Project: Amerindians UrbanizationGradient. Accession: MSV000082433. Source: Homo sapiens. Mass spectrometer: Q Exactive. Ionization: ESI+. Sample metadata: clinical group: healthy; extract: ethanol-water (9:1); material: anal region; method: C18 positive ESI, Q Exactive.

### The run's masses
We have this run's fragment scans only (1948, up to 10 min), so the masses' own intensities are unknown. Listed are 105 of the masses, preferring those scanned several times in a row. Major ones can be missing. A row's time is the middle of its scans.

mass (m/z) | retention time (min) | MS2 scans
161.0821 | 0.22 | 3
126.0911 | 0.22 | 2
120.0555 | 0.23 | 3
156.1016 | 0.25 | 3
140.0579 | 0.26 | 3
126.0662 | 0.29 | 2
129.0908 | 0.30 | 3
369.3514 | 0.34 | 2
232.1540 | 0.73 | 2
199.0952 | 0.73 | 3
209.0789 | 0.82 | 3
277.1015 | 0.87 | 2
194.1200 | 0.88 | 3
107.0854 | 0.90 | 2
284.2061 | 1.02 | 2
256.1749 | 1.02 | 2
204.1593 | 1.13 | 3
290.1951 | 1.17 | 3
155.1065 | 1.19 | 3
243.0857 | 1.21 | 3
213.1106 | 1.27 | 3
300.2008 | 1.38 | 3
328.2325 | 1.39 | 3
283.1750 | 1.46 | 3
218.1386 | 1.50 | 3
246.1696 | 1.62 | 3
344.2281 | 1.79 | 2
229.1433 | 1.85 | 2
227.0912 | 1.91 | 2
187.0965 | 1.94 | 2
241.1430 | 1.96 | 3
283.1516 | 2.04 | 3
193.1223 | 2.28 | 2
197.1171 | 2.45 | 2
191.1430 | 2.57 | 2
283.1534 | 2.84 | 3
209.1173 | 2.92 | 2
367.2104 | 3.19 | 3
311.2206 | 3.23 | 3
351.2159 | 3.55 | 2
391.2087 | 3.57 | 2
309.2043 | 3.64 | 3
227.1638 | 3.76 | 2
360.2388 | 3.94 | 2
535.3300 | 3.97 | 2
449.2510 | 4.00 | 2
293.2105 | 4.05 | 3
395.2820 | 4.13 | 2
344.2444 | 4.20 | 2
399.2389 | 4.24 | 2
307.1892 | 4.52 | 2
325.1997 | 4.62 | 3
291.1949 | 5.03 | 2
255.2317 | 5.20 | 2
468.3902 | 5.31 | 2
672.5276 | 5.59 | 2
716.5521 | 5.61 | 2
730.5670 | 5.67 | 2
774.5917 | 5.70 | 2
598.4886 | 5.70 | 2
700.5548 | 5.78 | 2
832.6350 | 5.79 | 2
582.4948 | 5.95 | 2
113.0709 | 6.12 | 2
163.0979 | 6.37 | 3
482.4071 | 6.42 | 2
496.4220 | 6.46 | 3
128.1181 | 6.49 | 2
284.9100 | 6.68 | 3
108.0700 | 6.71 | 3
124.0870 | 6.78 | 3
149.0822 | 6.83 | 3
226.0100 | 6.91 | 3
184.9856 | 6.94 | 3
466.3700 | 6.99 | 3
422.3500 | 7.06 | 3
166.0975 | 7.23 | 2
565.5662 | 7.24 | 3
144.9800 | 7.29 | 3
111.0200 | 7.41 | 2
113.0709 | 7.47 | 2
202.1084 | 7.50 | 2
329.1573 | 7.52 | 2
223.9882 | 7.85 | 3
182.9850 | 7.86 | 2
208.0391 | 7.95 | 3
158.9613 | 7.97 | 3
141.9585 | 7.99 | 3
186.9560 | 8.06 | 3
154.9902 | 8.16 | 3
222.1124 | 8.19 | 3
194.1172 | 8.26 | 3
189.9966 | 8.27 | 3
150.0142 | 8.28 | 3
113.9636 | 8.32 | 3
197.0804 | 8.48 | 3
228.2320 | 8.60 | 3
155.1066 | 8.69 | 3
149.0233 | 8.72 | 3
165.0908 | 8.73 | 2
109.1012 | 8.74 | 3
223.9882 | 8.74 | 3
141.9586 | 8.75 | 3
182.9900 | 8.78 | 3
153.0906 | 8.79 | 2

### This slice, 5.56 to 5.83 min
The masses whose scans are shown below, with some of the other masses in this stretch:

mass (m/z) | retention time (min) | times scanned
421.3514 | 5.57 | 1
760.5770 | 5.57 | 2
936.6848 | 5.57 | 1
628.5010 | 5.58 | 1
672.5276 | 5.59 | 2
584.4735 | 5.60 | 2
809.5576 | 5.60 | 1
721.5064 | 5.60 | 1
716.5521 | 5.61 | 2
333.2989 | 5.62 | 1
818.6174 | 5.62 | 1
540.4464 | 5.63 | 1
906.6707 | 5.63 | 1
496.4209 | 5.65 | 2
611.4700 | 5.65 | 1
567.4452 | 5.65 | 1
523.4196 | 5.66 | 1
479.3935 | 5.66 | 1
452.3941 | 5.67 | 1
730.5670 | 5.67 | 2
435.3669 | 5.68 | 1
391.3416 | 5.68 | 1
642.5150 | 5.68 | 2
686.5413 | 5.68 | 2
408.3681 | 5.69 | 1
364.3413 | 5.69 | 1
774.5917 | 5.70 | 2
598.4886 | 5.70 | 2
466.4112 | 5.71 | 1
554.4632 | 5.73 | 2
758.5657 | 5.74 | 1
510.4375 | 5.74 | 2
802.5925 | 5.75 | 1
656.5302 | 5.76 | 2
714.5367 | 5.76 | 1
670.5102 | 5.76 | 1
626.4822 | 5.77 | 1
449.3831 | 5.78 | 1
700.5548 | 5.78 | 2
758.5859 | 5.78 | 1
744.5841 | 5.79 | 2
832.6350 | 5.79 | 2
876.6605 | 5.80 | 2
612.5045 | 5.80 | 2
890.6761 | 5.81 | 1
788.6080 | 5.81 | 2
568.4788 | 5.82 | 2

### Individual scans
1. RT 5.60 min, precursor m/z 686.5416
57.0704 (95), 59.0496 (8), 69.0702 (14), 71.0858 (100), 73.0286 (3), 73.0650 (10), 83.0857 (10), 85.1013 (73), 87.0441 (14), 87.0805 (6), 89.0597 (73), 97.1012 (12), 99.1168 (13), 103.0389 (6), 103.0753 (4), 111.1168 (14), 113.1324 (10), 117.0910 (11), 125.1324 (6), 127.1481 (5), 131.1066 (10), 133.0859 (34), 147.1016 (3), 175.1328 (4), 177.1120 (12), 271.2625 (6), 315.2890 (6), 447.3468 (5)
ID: [M+NH4]+ of C35H72O11; a weak lead is CCCCCCCCCCCCCCCOCCOCCOCCOCCOCCOCCOCCOCCOCCOCCO or something close to it. Likely class: Organooxygen compounds.
Chance of each structure for C35H72O11 [M+NH4]+: CCCCCCCCCCCCCCCOCCOCCOCCOCCOCCOCCOCCOCCOCCOCCO 40% | other 60%
Peak formulas, by exact mass: 57.0704: C4H9+ | 59.0496: C3H7O+ | 69.0702: C5H9+ | 71.0858: C5H11+ | 73.0650: C4H9O+ | 83.0857: C6H11+ | 85.1013: C6H13+ | 87.0441: C4H7O2+ | 87.0805: C5H11O+ | 89.0597: C4H9O2+ | 97.1012: C7H13+ | 99.1168: C7H15+ | 103.0389: C4H7O3+ | 103.0753: C5H11O2+ | 111.1168: C8H15+ | 113.1324: C8H17+ | 117.0910: C6H13O2+ | 125.1324: C9H17+ | 127.1481: C9H19+ | 131.1066: C7H15O2+ | 133.0859: C6H13O3+ | 177.1120: C8H17O4+ | 271.2625: C17H35O2+ | 315.2890: C19H39O3+

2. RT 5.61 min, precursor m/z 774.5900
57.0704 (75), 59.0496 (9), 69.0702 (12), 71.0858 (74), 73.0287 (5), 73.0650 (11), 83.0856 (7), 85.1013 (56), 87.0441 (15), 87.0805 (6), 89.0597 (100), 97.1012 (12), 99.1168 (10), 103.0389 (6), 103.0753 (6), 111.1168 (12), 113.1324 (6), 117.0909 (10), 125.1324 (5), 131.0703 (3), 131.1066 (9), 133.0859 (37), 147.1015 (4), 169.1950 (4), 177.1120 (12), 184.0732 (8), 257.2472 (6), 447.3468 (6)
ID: Likely formula C39H80O13 ([M+NH4]+, ion C39H84NO13+).
Chance of each structure for C39H80O13 [M+NH4]+: CCCCCCCCCCCCCCCOCCOCCOCCOCCOCCOCCOCCOCCOCCOCCOCCOCCO 8% | CCCCCCCCCCCCCOCC(C)OCC(C)OCCOCCOCCOCCOCCOCCOCCOCCOCCOCCO (in silico) 3% | CCCCCCCCCCCCOCC(C)OCC(C)OCC(C)OCCOCCOCCOCCOCCOCCOCCOCCOCCO (in silico) 3% | other 86%
Peak formulas, by exact mass: 57.0704: C4H9+ | 59.0496: C3H7O+ | 69.0702: C5H9+ | 71.0858: C5H11+ | 73.0287: C3H5O2+ | 73.0650: C4H9O+ | 83.0856: C6H11+ | 85.1013: C6H13+ | 87.0441: C4H7O2+ | 87.0805: C5H11O+ | 89.0597: C4H9O2+ | 97.1012: C7H13+ | 99.1168: C7H15+ | 103.0389: C4H7O3+ | 103.0753: C5H11O2+ | 111.1168: C8H15+ | 113.1324: C8H17+ | 117.0909: C6H13O2+ | 125.1324: C9H17+ | 131.1066: C7H15O2+ | 133.0859: C6H13O3+ | 147.1015: C7H15O3+ | 177.1120: C8H17O4+ | 257.2472: C16H33O2+

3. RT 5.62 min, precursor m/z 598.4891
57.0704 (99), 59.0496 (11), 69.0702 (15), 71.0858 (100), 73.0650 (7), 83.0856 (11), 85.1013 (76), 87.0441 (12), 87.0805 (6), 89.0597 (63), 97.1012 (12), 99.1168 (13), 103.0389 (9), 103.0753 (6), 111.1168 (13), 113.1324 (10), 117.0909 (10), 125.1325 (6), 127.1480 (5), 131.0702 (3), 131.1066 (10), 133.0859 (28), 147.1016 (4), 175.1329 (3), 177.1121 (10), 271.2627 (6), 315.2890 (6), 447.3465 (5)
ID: [M+NH4]+ of C31H64O9; a weak lead is CCCCCCCCCCCCCCCOCCOCCOCCOCCOCCOCCOCCOCCO or something close to it. Likely class: Organooxygen compounds.
Peak formulas, by exact mass: 57.0704: C4H9+ | 59.0496: C3H7O+ | 69.0702: C5H9+ | 71.0858: C5H11+ | 73.0650: C4H9O+ | 83.0856: C6H11+ | 85.1013: C6H13+ | 87.0441: C4H7O2+ | 87.0805: C5H11O+ | 97.1012: C7H13+ | 99.1168: C7H15+ | 103.0389: C4H7O3+ | 103.0753: C5H11O2+ | 111.1168: C8H15+ | 113.1324: C8H17+ | 117.0909: C6H13O2+ | 125.1325: C9H17+ | 127.1480: C9H19+ | 131.1066: C7H15O2+ | 147.1016: C7H15O3+ | 271.2627: C17H35O2+ | 315.2890: C19H39O3+

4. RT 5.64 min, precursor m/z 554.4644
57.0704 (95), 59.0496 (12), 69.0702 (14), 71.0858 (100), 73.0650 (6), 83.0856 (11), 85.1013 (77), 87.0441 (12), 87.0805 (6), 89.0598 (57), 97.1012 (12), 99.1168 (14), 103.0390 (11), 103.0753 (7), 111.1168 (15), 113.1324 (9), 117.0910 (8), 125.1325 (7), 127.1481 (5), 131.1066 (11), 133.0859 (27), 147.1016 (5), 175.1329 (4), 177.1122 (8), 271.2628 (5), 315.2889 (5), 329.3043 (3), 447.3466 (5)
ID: [M+NH4]+ of C29H60O8; a weak lead is CCCCCCCCCCCCCCCOCCOCCOCCOCCOCCOCCOCCO or something close to it. Likely class: Organooxygen compounds.
Peak formulas, by exact mass: 57.0704: C4H9+ | 59.0496: C3H7O+ | 69.0702: C5H9+ | 71.0858: C5H11+ | 73.0650: C4H9O+ | 83.0856: C6H11+ | 85.1013: C6H13+ | 87.0441: C4H7O2+ | 87.0805: C5H11O+ | 97.1012: C7H13+ | 99.1168: C7H15+ | 103.0390: C4H7O3+ | 103.0753: C5H11O2+ | 111.1168: C8H15+ | 113.1324: C8H17+ | 117.0910: C6H13O2+ | 125.1325: C9H17+ | 127.1481: C9H19+ | 131.1066: C7H15O2+ | 147.1016: C7H15O3+ | 271.2628: C17H35O2+

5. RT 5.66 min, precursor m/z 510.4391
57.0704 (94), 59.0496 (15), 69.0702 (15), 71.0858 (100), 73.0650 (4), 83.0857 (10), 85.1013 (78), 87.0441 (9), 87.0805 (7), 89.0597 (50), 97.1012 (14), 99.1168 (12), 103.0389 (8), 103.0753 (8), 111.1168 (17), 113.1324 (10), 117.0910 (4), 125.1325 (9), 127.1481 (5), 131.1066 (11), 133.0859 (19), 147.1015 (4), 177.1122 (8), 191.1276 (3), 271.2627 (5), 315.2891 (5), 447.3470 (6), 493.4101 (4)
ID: [M+NH4]+ of C27H56O7; a weak lead is CCCCCCCCCCCCCCCOCCOCCOCCOCCOCCOCCO or something close to it. Likely class: Organooxygen compounds.
Chance of each structure for C27H56O7 [M+NH4]+: CCCCCCCCCCCCCCCOCCOCCOCCOCCOCCOCCO 36% | CCCCCCCCCCCCOCCOCCOCCOCCOCCOCCOC(C)C 5% | other 59%
Peak formulas, by exact mass: 57.0704: C4H9+ | 59.0496: C3H7O+ | 69.0702: C5H9+ | 71.0858: C5H11+ | 73.0650: C4H9O+ | 83.0857: C6H11+ | 85.1013: C6H13+ | 87.0441: C4H7O2+ | 87.0805: C5H11O+ | 97.1012: C7H13+ | 99.1168: C7H15+ | 103.0389: C4H7O3+ | 103.0753: C5H11O2+ | 111.1168: C8H15+ | 113.1324: C8H17+ | 117.0910: C6H13O2+ | 125.1325: C9H17+ | 127.1481: C9H19+ | 131.1066: C7H15O2+ | 147.1015: C7H15O3+ | 271.2627: C17H35O2+ | 493.4101: C27H57O7+ (NH3 lost)

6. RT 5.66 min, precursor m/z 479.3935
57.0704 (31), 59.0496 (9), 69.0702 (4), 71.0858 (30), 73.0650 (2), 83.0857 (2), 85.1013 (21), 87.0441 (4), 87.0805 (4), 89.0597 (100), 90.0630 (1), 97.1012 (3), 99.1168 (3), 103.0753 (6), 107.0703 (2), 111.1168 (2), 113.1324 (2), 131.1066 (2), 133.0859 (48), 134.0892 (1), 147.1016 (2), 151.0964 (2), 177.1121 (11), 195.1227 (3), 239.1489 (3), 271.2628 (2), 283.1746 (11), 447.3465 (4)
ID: [M+H]+ of C26H54O7; a weak lead is 3,6,9,12,15,18-Hexaoxadotriacontan-1-ol, CCCCCCCCCCCCCCOCCOCCOCCOCCOCCOCCO or something close to it. Likely class: Organooxygen compounds.
Peak formulas, by exact mass: 57.0704: C4H9+ | 59.0496: C3H7O+ | 69.0702: C5H9+ | 71.0858: C5H11+ | 85.1013: C6H13+ | 87.0441: C4H7O2+ | 87.0805: C5H11O+ | 103.0753: C5H11O2+ | 283.1746: C12H27O7+

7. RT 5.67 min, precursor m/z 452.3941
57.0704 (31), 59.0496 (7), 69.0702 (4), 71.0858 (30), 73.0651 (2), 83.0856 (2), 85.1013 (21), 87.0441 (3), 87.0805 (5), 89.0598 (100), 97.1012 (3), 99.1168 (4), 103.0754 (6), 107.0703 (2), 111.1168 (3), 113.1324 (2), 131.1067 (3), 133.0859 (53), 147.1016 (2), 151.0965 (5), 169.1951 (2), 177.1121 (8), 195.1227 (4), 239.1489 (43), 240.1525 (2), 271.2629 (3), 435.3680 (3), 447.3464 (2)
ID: [M+NH4]+ of C24H50O6; a weak lead is CCCCCCCCCCCCCCOCCOCCOCCOCCOCCO or something close to it. Likely class: Organooxygen compounds.
Peak formulas, by exact mass: 57.0704: C4H9+ | 59.0496: C3H7O+ | 71.0858: C5H11+ | 85.1013: C6H13+ | 87.0805: C5H11O+ | 103.0754: C5H11O2+ | 151.0965: C6H15O4+ | 195.1227: C8H19O5+ | 239.1489: C10H23O6+

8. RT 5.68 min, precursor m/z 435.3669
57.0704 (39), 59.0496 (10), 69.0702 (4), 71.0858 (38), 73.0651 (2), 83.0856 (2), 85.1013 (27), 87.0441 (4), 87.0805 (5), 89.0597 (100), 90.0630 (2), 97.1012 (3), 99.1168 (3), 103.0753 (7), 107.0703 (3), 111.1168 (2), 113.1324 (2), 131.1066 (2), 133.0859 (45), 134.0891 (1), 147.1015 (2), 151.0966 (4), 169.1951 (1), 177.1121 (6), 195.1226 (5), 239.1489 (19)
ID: Appears at about the same time as scan 7, and the two masses fit one molecule, C24H50O6, as [M+NH4]+ there and [M+H]+ here. [M+H]+ of C24H50O6; a weak lead is CCCCCCCCCCCCCCOCCOCCOCCOCCOCCO or something close to it. Likely class: Organooxygen compounds.
Peak formulas, by exact mass: 57.0704: C4H9+ | 59.0496: C3H7O+ | 69.0702: C5H9+ | 71.0858: C5H11+ | 85.1013: C6H13+ | 87.0805: C5H11O+ | 103.0753: C5H11O2+ | 151.0966: C6H15O4+ | 195.1226: C8H19O5+ | 239.1489: C10H23O6+

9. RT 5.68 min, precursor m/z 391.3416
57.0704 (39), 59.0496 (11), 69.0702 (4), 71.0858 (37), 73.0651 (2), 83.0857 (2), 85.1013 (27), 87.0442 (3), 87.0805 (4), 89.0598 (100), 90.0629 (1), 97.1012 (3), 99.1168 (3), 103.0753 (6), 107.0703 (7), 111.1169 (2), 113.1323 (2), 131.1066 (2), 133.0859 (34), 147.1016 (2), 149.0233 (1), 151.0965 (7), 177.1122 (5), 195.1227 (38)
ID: [M+H]+ of C22H46O5; a weak lead is 2-[2-[2-(2-tetradecoxyethoxy)ethoxy]ethoxy]ethanol, CCCCCCCCCCCCCCOCCOCCOCCOCCO or something close to it. Likely class: Organooxygen compounds.
Peak formulas, by exact mass: 57.0704: C4H9+ | 59.0496: C3H7O+ | 69.0702: C5H9+ | 71.0858: C5H11+ | 85.1013: C6H13+ | 87.0805: C5H11O+ | 103.0753: C5H11O2+ | 107.0703: C4H11O3+ | 151.0965: C6H15O4+ | 195.1227: C8H19O5+

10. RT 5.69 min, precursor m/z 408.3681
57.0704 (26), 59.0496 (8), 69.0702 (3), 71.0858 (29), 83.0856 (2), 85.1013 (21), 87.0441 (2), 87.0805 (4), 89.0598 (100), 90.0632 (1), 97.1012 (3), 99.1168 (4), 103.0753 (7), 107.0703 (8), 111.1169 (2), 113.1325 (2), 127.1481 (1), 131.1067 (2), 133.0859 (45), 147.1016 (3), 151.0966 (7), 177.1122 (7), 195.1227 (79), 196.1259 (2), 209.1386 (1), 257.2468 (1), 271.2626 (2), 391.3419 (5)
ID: Appears at about the same time as scan 9, and together they fit one molecule, C22H46O5, as [M+H]+ there and [M+NH4]+ here. [M+NH4]+ of C22H46O5; a weak lead is 2-[2-[2-(2-tetradecoxyethoxy)ethoxy]ethoxy]ethanol, CCCCCCCCCCCCCCOCCOCCOCCOCCO or something close to it. Likely class: Organooxygen compounds.
Peak formulas, by exact mass: 57.0704: C4H9+ | 59.0496: C3H7O+ | 71.0858: C5H11+ | 85.1013: C6H13+ | 103.0753: C5H11O2+ | 107.0703: C4H11O3+ | 151.0966: C6H15O4+ | 195.1227: C8H19O5+ | 391.3419: C22H47O5+ (NH3 lost)

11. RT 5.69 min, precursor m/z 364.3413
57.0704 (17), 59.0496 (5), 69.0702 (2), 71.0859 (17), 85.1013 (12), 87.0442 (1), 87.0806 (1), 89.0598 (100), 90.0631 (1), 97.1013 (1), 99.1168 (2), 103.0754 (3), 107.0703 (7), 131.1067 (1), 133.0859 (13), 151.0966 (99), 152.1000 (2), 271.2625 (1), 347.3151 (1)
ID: [M+NH4]+ of C20H42O4; a weak lead is 2-[2-(2-tetradecoxyethoxy)ethoxy]ethanol, CCCCCCCCCCCCCCOCCOCCOCCO or something close to it. Likely class: Organooxygen compounds.
Peak formulas, by exact mass: 57.0704: C4H9+ | 59.0496: C3H7O+ | 71.0859: C5H11+ | 85.1013: C6H13+ | 107.0703: C4H11O3+ | 151.0966: C6H15O4+

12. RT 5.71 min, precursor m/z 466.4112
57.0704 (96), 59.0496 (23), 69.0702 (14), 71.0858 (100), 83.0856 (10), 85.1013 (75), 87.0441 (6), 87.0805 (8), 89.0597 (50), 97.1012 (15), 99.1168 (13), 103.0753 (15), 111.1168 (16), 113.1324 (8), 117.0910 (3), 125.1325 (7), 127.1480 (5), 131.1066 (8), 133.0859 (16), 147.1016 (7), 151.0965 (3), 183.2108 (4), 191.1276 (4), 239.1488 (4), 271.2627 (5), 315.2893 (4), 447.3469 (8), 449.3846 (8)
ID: [M+NH4]+ of C25H52O6; a weak lead is CCCCCCCCCCCCCCCOCCOCCOCCOCCOCCO or something close to it. Likely class: Organooxygen compounds.
Chance of each structure for C25H52O6 [M+NH4]+: CCCCCCCCCCCCCCCOCCOCCOCCOCCOCCO 13% | CCCCCCCCCCCCCOCC(C)OCC(C)OCCOCCOCCO 5% | other 82%
Peak formulas, by exact mass: 57.0704: C4H9+ | 59.0496: C3H7O+ | 69.0702: C5H9+ | 71.0858: C5H11+ | 83.0856: C6H11+ | 85.1013: C6H13+ | 87.0441: C4H7O2+ | 87.0805: C5H11O+ | 97.1012: C7H13+ | 99.1168: C7H15+ | 103.0753: C5H11O2+ | 111.1168: C8H15+ | 113.1324: C8H17+ | 125.1325: C9H17+ | 127.1480: C9H19+ | 131.1066: C7H15O2+ | 147.1016: C7H15O3+ | 449.3846: C25H53O6+ (NH3 lost)

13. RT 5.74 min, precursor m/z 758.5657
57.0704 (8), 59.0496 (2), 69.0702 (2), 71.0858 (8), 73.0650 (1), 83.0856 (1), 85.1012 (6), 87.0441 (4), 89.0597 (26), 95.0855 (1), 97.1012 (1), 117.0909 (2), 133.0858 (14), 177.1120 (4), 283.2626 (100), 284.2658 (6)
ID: [M+NH4]+ of C38H76O13; a weak lead is CCCCCCCCCCCCCCCC(=O)OCCOCCOCCOCCOCCOCCOCCOCCOCCOCCOCCO or something close to it.
Peak formulas, by exact mass: 57.0704: C4H9+ | 71.0858: C5H11+ | 85.1012: C6H13+ | 87.0441: C4H7O2+ | 89.0597: C4H9O2+ | 133.0858: C6H13O3+ | 283.2626: C18H35O2+

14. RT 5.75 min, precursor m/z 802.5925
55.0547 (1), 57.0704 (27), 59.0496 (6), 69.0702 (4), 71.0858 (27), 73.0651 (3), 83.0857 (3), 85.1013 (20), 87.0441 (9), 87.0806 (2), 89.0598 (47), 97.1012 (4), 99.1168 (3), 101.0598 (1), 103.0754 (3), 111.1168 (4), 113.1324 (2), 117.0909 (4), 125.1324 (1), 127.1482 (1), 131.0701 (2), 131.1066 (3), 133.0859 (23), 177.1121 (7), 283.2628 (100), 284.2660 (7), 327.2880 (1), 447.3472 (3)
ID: Likely formula C40H80O14 ([M+NH4]+, ion C40H84NO14+).
Chance of each structure for C40H80O14 [M+NH4]+: CCCCCCCCCCCCCCCC(=O)OCCOCCOCCOCCOCCOCCOCCOCCOCCOCCOCCOCCO 43% | CCCCCCCCC(CCCCCC)C(=O)OCCOCCOCCOCCOCCOCCOCCOCCOCCOCCOCCOCCO 4% | other 53%
Peak formulas, by exact mass: 57.0704: C4H9+ | 59.0496: C3H7O+ | 69.0702: C5H9+ | 71.0858: C5H11+ | 85.1013: C6H13+ | 87.0441: C4H7O2+ | 89.0598: C4H9O2+ | 97.1012: C7H13+ | 133.0859: C6H13O3+ | 177.1121: C8H17O4+ | 283.2628: C18H35O2+

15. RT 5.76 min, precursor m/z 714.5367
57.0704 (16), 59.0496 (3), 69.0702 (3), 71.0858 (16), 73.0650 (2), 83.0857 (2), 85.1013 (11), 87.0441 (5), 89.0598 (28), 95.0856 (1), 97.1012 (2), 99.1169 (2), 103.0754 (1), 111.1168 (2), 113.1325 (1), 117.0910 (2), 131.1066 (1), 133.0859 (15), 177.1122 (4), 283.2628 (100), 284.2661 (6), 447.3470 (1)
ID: [M+NH4]+ of C36H72O12; a weak lead is CCCCCCCCCCCCCCCC(=O)OCCOCCOCCOCCOCCOCCOCCOCCOCCOCCO or something close to it. Likely class: Fatty Acyls.
Peak formulas, by exact mass: 57.0704: C4H9+ | 71.0858: C5H11+ | 85.1013: C6H13+ | 87.0441: C4H7O2+ | 89.0598: C4H9O2+ | 133.0859: C6H13O3+ | 177.1122: C8H17O4+ | 283.2628: C18H35O2+

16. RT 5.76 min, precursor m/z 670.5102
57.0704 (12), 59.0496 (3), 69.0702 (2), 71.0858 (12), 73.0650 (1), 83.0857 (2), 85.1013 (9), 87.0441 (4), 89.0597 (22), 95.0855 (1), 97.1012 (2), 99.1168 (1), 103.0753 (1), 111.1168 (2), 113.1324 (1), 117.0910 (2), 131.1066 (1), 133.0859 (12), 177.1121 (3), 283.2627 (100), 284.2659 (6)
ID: Likely CCCCCCCCCCCCCCCC(=O)OCCOCCOCCOCCOCCOCCOCCOCCOCCO or a close isomer (C34H68O11, [M+NH4]+). Likely class: Fatty Acyls.
Peak formulas, by exact mass: 57.0704: C4H9+ | 71.0858: C5H11+ | 85.1013: C6H13+ | 89.0597: C4H9O2+ | 133.0859: C6H13O3+ | 283.2627: C18H35O2+

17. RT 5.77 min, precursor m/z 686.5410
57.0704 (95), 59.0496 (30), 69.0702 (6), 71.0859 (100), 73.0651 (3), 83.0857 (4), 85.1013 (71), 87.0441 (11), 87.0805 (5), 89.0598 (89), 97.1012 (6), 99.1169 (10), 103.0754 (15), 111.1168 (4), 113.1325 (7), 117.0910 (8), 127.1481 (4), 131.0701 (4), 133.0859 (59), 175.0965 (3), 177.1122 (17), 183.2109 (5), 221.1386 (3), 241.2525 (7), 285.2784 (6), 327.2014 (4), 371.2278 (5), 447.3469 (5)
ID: [M+NH4]+ of C35H72O11; a weak lead is CCCCCCCCCCCCCCCOCCOCCOCCOCCOCCOCCOCCOCCOCCOCCO or something close to it. Likely class: Organooxygen compounds.
Chance of each structure for C35H72O11 [M+NH4]+: CCCCCCCCCCCCCCCOCCOCCOCCOCCOCCOCCOCCOCCOCCOCCO 40% | other 60%
Peak formulas, by exact mass: 57.0704: C4H9+ | 59.0496: C3H7O+ | 69.0702: C5H9+ | 71.0859: C5H11+ | 83.0857: C6H11+ | 85.1013: C6H13+ | 87.0441: C4H7O2+ | 87.0805: C5H11O+ | 89.0598: C4H9O2+ | 97.1012: C7H13+ | 99.1169: C7H15+ | 103.0754: C5H11O2+ | 111.1168: C8H15+ | 113.1325: C8H17+ | 117.0910: C6H13O2+ | 127.1481: C9H19+ | 133.0859: C6H13O3+ | 177.1122: C8H17O4+ | 183.2109: C13H27+ | 241.2525: C16H33O+ | 285.2784: C18H37O2+ | 371.2278: C16H35O9+

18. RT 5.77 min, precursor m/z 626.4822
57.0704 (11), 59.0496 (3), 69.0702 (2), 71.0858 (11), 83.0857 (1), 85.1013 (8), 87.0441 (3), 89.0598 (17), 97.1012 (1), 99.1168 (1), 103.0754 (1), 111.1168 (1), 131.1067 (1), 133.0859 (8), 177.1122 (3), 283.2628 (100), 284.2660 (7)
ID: Likely CCCCCCCCCCCCCCCC(=O)OCCOCCOCCOCCOCCOCCOCCOCCO or a close isomer (C32H64O10, [M+NH4]+). Likely class: Fatty Acyls.
Peak formulas, by exact mass: 57.0704: C4H9+ | 71.0858: C5H11+ | 85.1013: C6H13+ | 89.0598: C4H9O2+ | 133.0859: C6H13O3+ | 283.2628: C18H35O2+

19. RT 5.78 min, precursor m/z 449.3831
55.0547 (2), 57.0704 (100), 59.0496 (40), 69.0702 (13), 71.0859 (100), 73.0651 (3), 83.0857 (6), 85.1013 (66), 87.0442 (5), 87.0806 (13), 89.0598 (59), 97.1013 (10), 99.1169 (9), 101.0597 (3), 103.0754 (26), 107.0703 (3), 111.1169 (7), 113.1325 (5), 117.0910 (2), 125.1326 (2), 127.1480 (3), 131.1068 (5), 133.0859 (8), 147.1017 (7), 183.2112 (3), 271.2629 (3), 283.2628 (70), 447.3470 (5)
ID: Appears at about the same time as scan 12, and together they fit one molecule, C25H52O6, as [M+NH4]+ there and [M+H]+ here. From this scan alone: Small ions: 113.1325 C8H17+, 111.1169 C8H15+, 99.1169 C7H15+, 97.1013 C7H13+, 89.0598 C4H9O2+, 87.0442 C4H7O2+, 85.1013 C6H13+, 83.0857 C6H11+, 71.0859 C5H11+, 69.0702 C5H9+, 59.0496 C3H7O+, 57.0704 C4H9+. Commonly read as 89.0598 (polyethylene glycol unit), though other structures fit. Candidate ion formulas, none certain: C25H53O6+, score 0.42. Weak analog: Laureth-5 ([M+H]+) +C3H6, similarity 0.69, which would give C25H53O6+.

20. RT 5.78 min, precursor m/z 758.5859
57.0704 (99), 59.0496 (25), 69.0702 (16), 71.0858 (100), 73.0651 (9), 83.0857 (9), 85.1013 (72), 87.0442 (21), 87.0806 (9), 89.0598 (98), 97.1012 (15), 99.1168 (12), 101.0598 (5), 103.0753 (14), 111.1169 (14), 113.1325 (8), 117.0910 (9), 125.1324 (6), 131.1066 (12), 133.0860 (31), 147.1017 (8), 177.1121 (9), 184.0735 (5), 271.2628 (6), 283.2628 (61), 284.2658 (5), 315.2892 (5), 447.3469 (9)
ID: Small ions: 125.1324 C9H17+, 113.1325 C8H17+, 111.1169 C8H15+, 99.1168 C7H15+, 97.1012 C7H13+, 89.0598 C4H9O2+, 87.0442 C4H7O2+, 85.1013 C6H13+, 83.0857 C6H11+, 73.0651 C4H9O+, 71.0858 C5H11+, 69.0702 C5H9+, 59.0496 C3H7O+, 57.0704 C4H9+. Commonly read as 89.0598 (polyethylene glycol unit), though other structures fit.

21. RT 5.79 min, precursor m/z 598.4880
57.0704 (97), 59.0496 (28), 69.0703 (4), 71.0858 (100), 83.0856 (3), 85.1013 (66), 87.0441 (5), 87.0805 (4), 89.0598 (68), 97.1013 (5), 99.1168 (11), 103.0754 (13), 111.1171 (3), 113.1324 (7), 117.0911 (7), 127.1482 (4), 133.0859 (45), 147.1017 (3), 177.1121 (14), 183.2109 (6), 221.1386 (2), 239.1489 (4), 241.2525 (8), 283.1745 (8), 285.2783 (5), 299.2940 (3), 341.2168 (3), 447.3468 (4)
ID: [M+NH4]+ of C31H64O9; a weak lead is CCCCCCCCCCCCCCCOCCOCCOCCOCCOCCOCCOCCOCCO or something close to it. Likely class: Organooxygen compounds.
Peak formulas, by exact mass: 57.0704: C4H9+ | 59.0496: C3H7O+ | 69.0703: C5H9+ | 71.0858: C5H11+ | 85.1013: C6H13+ | 87.0441: C4H7O2+ | 87.0805: C5H11O+ | 97.1013: C7H13+ | 99.1168: C7H15+ | 103.0754: C5H11O2+ | 113.1324: C8H17+ | 117.0911: C6H13O2+ | 127.1482: C9H19+ | 183.2109: C13H27+ | 239.1489: C10H23O6+ | 241.2525: C16H33O+ | 283.1745: C12H27O7+ | 285.2783: C18H37O2+

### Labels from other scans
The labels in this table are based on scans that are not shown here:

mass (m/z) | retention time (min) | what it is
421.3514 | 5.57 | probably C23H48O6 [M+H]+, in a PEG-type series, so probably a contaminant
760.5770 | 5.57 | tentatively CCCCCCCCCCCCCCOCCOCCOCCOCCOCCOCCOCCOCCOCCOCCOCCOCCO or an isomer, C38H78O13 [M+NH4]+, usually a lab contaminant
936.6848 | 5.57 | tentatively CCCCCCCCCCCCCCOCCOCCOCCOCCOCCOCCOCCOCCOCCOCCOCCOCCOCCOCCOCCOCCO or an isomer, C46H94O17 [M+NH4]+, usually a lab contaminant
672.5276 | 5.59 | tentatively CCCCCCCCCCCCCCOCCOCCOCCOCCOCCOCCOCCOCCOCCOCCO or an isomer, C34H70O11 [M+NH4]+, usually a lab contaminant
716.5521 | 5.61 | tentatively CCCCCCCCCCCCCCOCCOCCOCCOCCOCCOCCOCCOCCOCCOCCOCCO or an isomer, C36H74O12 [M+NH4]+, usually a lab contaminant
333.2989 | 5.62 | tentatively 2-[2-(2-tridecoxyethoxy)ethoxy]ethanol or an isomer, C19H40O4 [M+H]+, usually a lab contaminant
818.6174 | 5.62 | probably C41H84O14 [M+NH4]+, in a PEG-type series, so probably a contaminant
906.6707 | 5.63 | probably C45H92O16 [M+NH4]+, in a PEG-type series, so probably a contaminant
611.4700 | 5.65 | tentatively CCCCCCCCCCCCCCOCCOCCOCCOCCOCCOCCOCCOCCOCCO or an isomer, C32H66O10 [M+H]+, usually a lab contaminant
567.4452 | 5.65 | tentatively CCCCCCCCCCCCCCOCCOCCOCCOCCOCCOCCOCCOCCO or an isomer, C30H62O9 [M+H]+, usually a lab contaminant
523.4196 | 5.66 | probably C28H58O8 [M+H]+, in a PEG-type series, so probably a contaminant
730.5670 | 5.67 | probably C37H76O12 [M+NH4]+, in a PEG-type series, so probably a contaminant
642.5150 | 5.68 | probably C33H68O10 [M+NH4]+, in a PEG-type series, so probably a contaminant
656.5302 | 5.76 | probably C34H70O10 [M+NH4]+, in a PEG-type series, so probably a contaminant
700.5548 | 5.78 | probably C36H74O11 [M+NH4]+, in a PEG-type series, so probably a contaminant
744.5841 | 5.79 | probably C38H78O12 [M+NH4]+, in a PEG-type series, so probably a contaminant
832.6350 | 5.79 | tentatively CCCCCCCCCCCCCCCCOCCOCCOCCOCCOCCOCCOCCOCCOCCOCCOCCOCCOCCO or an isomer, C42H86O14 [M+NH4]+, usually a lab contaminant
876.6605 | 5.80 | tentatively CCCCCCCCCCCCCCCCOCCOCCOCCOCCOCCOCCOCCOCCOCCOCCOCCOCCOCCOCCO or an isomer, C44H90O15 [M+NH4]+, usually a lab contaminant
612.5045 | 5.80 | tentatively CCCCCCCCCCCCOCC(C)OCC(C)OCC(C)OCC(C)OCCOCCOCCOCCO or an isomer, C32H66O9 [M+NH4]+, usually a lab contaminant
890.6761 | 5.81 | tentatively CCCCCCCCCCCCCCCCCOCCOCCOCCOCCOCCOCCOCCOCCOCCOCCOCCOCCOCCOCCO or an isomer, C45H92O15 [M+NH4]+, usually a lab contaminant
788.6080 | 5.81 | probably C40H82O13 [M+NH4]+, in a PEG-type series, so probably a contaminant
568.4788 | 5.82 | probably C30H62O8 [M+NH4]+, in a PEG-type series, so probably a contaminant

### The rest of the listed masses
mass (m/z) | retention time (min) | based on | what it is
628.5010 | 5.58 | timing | probably [M+NH4]+ of the molecule that gives 611.4700 (tentatively CCCCCCCCCCCCCCOCCOCCOCCOCCOCCOCCOCCOCCOCCO or an isomer), usually a lab contaminant
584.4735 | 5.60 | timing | probably [M+NH4]+ of the molecule that gives 567.4452 (tentatively CCCCCCCCCCCCCCOCCOCCOCCOCCOCCOCCOCCOCCO or an isomer), usually a lab contaminant
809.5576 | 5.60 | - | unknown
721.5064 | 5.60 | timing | probably [M+Na]+ of the molecule that gives 716.5521 (C36H74O12), usually a lab contaminant
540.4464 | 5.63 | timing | probably [M+NH4]+ of the molecule that gives 523.4196 (C28H58O8), in a PEG-type series, so probably a contaminant
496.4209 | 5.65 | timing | probably [M+NH4]+ of the molecule that gives 479.3935 (tentatively 3,6,9,12,15,18-Hexaoxadotriacontan-1-ol or an isomer), usually a lab contaminant
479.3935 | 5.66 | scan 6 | tentatively 3,6,9,12,15,18-Hexaoxadotriacontan-1-ol or an isomer, C26H54O7 [M+H]+, usually a lab contaminant
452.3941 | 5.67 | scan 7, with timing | probably [M+NH4]+ of the molecule that gives 435.3669 (tentatively CCCCCCCCCCCCCCOCCOCCOCCOCCOCCO or an isomer), usually a lab contaminant
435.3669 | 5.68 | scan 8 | tentatively CCCCCCCCCCCCCCOCCOCCOCCOCCOCCO or an isomer, C24H50O6 [M+H]+, usually a lab contaminant
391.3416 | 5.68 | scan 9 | tentatively 2-[2-[2-(2-tetradecoxyethoxy)ethoxy]ethoxy]ethanol or an isomer, C22H46O5 [M+H]+, usually a lab contaminant
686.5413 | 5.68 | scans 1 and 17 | tentatively CCCCCCCCCCCCCCCOCCOCCOCCOCCOCCOCCOCCOCCOCCOCCO or an isomer, C35H72O11 [M+NH4]+, usually a lab contaminant
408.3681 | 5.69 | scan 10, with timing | probably [M+NH4]+ of the molecule that gives 391.3416 (C22H46O5), usually a lab contaminant
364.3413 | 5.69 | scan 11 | tentatively 2-[2-(2-tetradecoxyethoxy)ethoxy]ethanol or an isomer, C20H42O4 [M+NH4]+, usually a lab contaminant
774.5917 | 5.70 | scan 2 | probably C39H80O13 [M+NH4]+, in a PEG-type series, so probably a contaminant
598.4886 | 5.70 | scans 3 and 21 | tentatively CCCCCCCCCCCCCCCOCCOCCOCCOCCOCCOCCOCCOCCO or an isomer, C31H64O9 [M+NH4]+, usually a lab contaminant
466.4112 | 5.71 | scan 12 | tentatively CCCCCCCCCCCCCCCOCCOCCOCCOCCOCCO or an isomer, C25H52O6 [M+NH4]+, usually a lab contaminant
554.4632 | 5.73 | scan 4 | tentatively CCCCCCCCCCCCCCCOCCOCCOCCOCCOCCOCCOCCO or an isomer, C29H60O8 [M+NH4]+, usually a lab contaminant
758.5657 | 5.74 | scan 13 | tentatively CCCCCCCCCCCCCCCC(=O)OCCOCCOCCOCCOCCOCCOCCOCCOCCOCCOCCO or an isomer, C38H76O13 [M+NH4]+, usually a lab contaminant
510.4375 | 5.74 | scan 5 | tentatively CCCCCCCCCCCCCCCOCCOCCOCCOCCOCCOCCO or an isomer, C27H56O7 [M+NH4]+, usually a lab contaminant
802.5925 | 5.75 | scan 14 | probably C40H80O14 [M+NH4]+
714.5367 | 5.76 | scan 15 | tentatively CCCCCCCCCCCCCCCC(=O)OCCOCCOCCOCCOCCOCCOCCOCCOCCOCCO or an isomer, C36H72O12 [M+NH4]+, usually a lab contaminant
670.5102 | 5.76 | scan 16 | likely CCCCCCCCCCCCCCCC(=O)OCCOCCOCCOCCOCCOCCOCCOCCOCCO or an isomer, C34H68O11 [M+NH4]+, usually a lab contaminant
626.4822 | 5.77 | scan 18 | likely CCCCCCCCCCCCCCCC(=O)OCCOCCOCCOCCOCCOCCOCCOCCO or an isomer, C32H64O10 [M+NH4]+, usually a lab contaminant
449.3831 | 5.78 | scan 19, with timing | probably [M+H]+ of the molecule that gives 466.4112 (tentatively CCCCCCCCCCCCCCCOCCOCCOCCOCCOCCO or an isomer), usually a lab contaminant
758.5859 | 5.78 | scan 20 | unknown

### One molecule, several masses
- At 5.61 min, 2 masses probably come from one molecule, tentatively CCCCCCCCCCCCCCOCCOCCOCCOCCOCCOCCOCCOCCOCCOCCOCCO or an isomer (C36H74O12), usually a lab contaminant: 716.5521 [M+NH4]+ and 721.5064 [M+Na]+.
- At 5.65 min, 2 masses probably come from one molecule, tentatively CCCCCCCCCCCCCCOCCOCCOCCOCCOCCOCCOCCOCCOCCO or an isomer (C32H66O10), usually a lab contaminant: 611.4700 [M+H]+ and 628.5010 [M+NH4]+.
- At 5.65 min, 2 masses probably come from one molecule, tentatively CCCCCCCCCCCCCCOCCOCCOCCOCCOCCOCCOCCOCCO or an isomer (C30H62O9), usually a lab contaminant: 567.4452 [M+H]+ and 584.4735 [M+NH4]+.
- At 5.66 min, 2 masses probably come from one molecule, C28H58O8, in a PEG-type series, so probably a contaminant: 523.4196 [M+H]+ and 540.4464 [M+NH4]+.
- At 5.66 min, 2 masses probably come from one molecule, tentatively 3,6,9,12,15,18-Hexaoxadotriacontan-1-ol or an isomer (C26H54O7), usually a lab contaminant: 479.3935 [M+H]+ and 496.4209 [M+NH4]+.
- At 5.68 min, 2 masses probably come from one molecule, tentatively CCCCCCCCCCCCCCOCCOCCOCCOCCOCCO or an isomer (C24H50O6), usually a lab contaminant: 435.3669 [M+H]+ and 452.3941 [M+NH4]+.
- At 5.68 min, 2 masses probably come from one molecule, tentatively 2-[2-[2-(2-tetradecoxyethoxy)ethoxy]ethoxy]ethanol or an isomer (C22H46O5), usually a lab contaminant: 391.3416 [M+H]+ and 408.3681 [M+NH4]+.
- At 5.71 min, 2 masses probably come from one molecule, tentatively CCCCCCCCCCCCCCCOCCOCCOCCOCCOCCO or an isomer (C25H52O6), usually a lab contaminant: 466.4112 [M+NH4]+ and 449.3831 [M+H]+.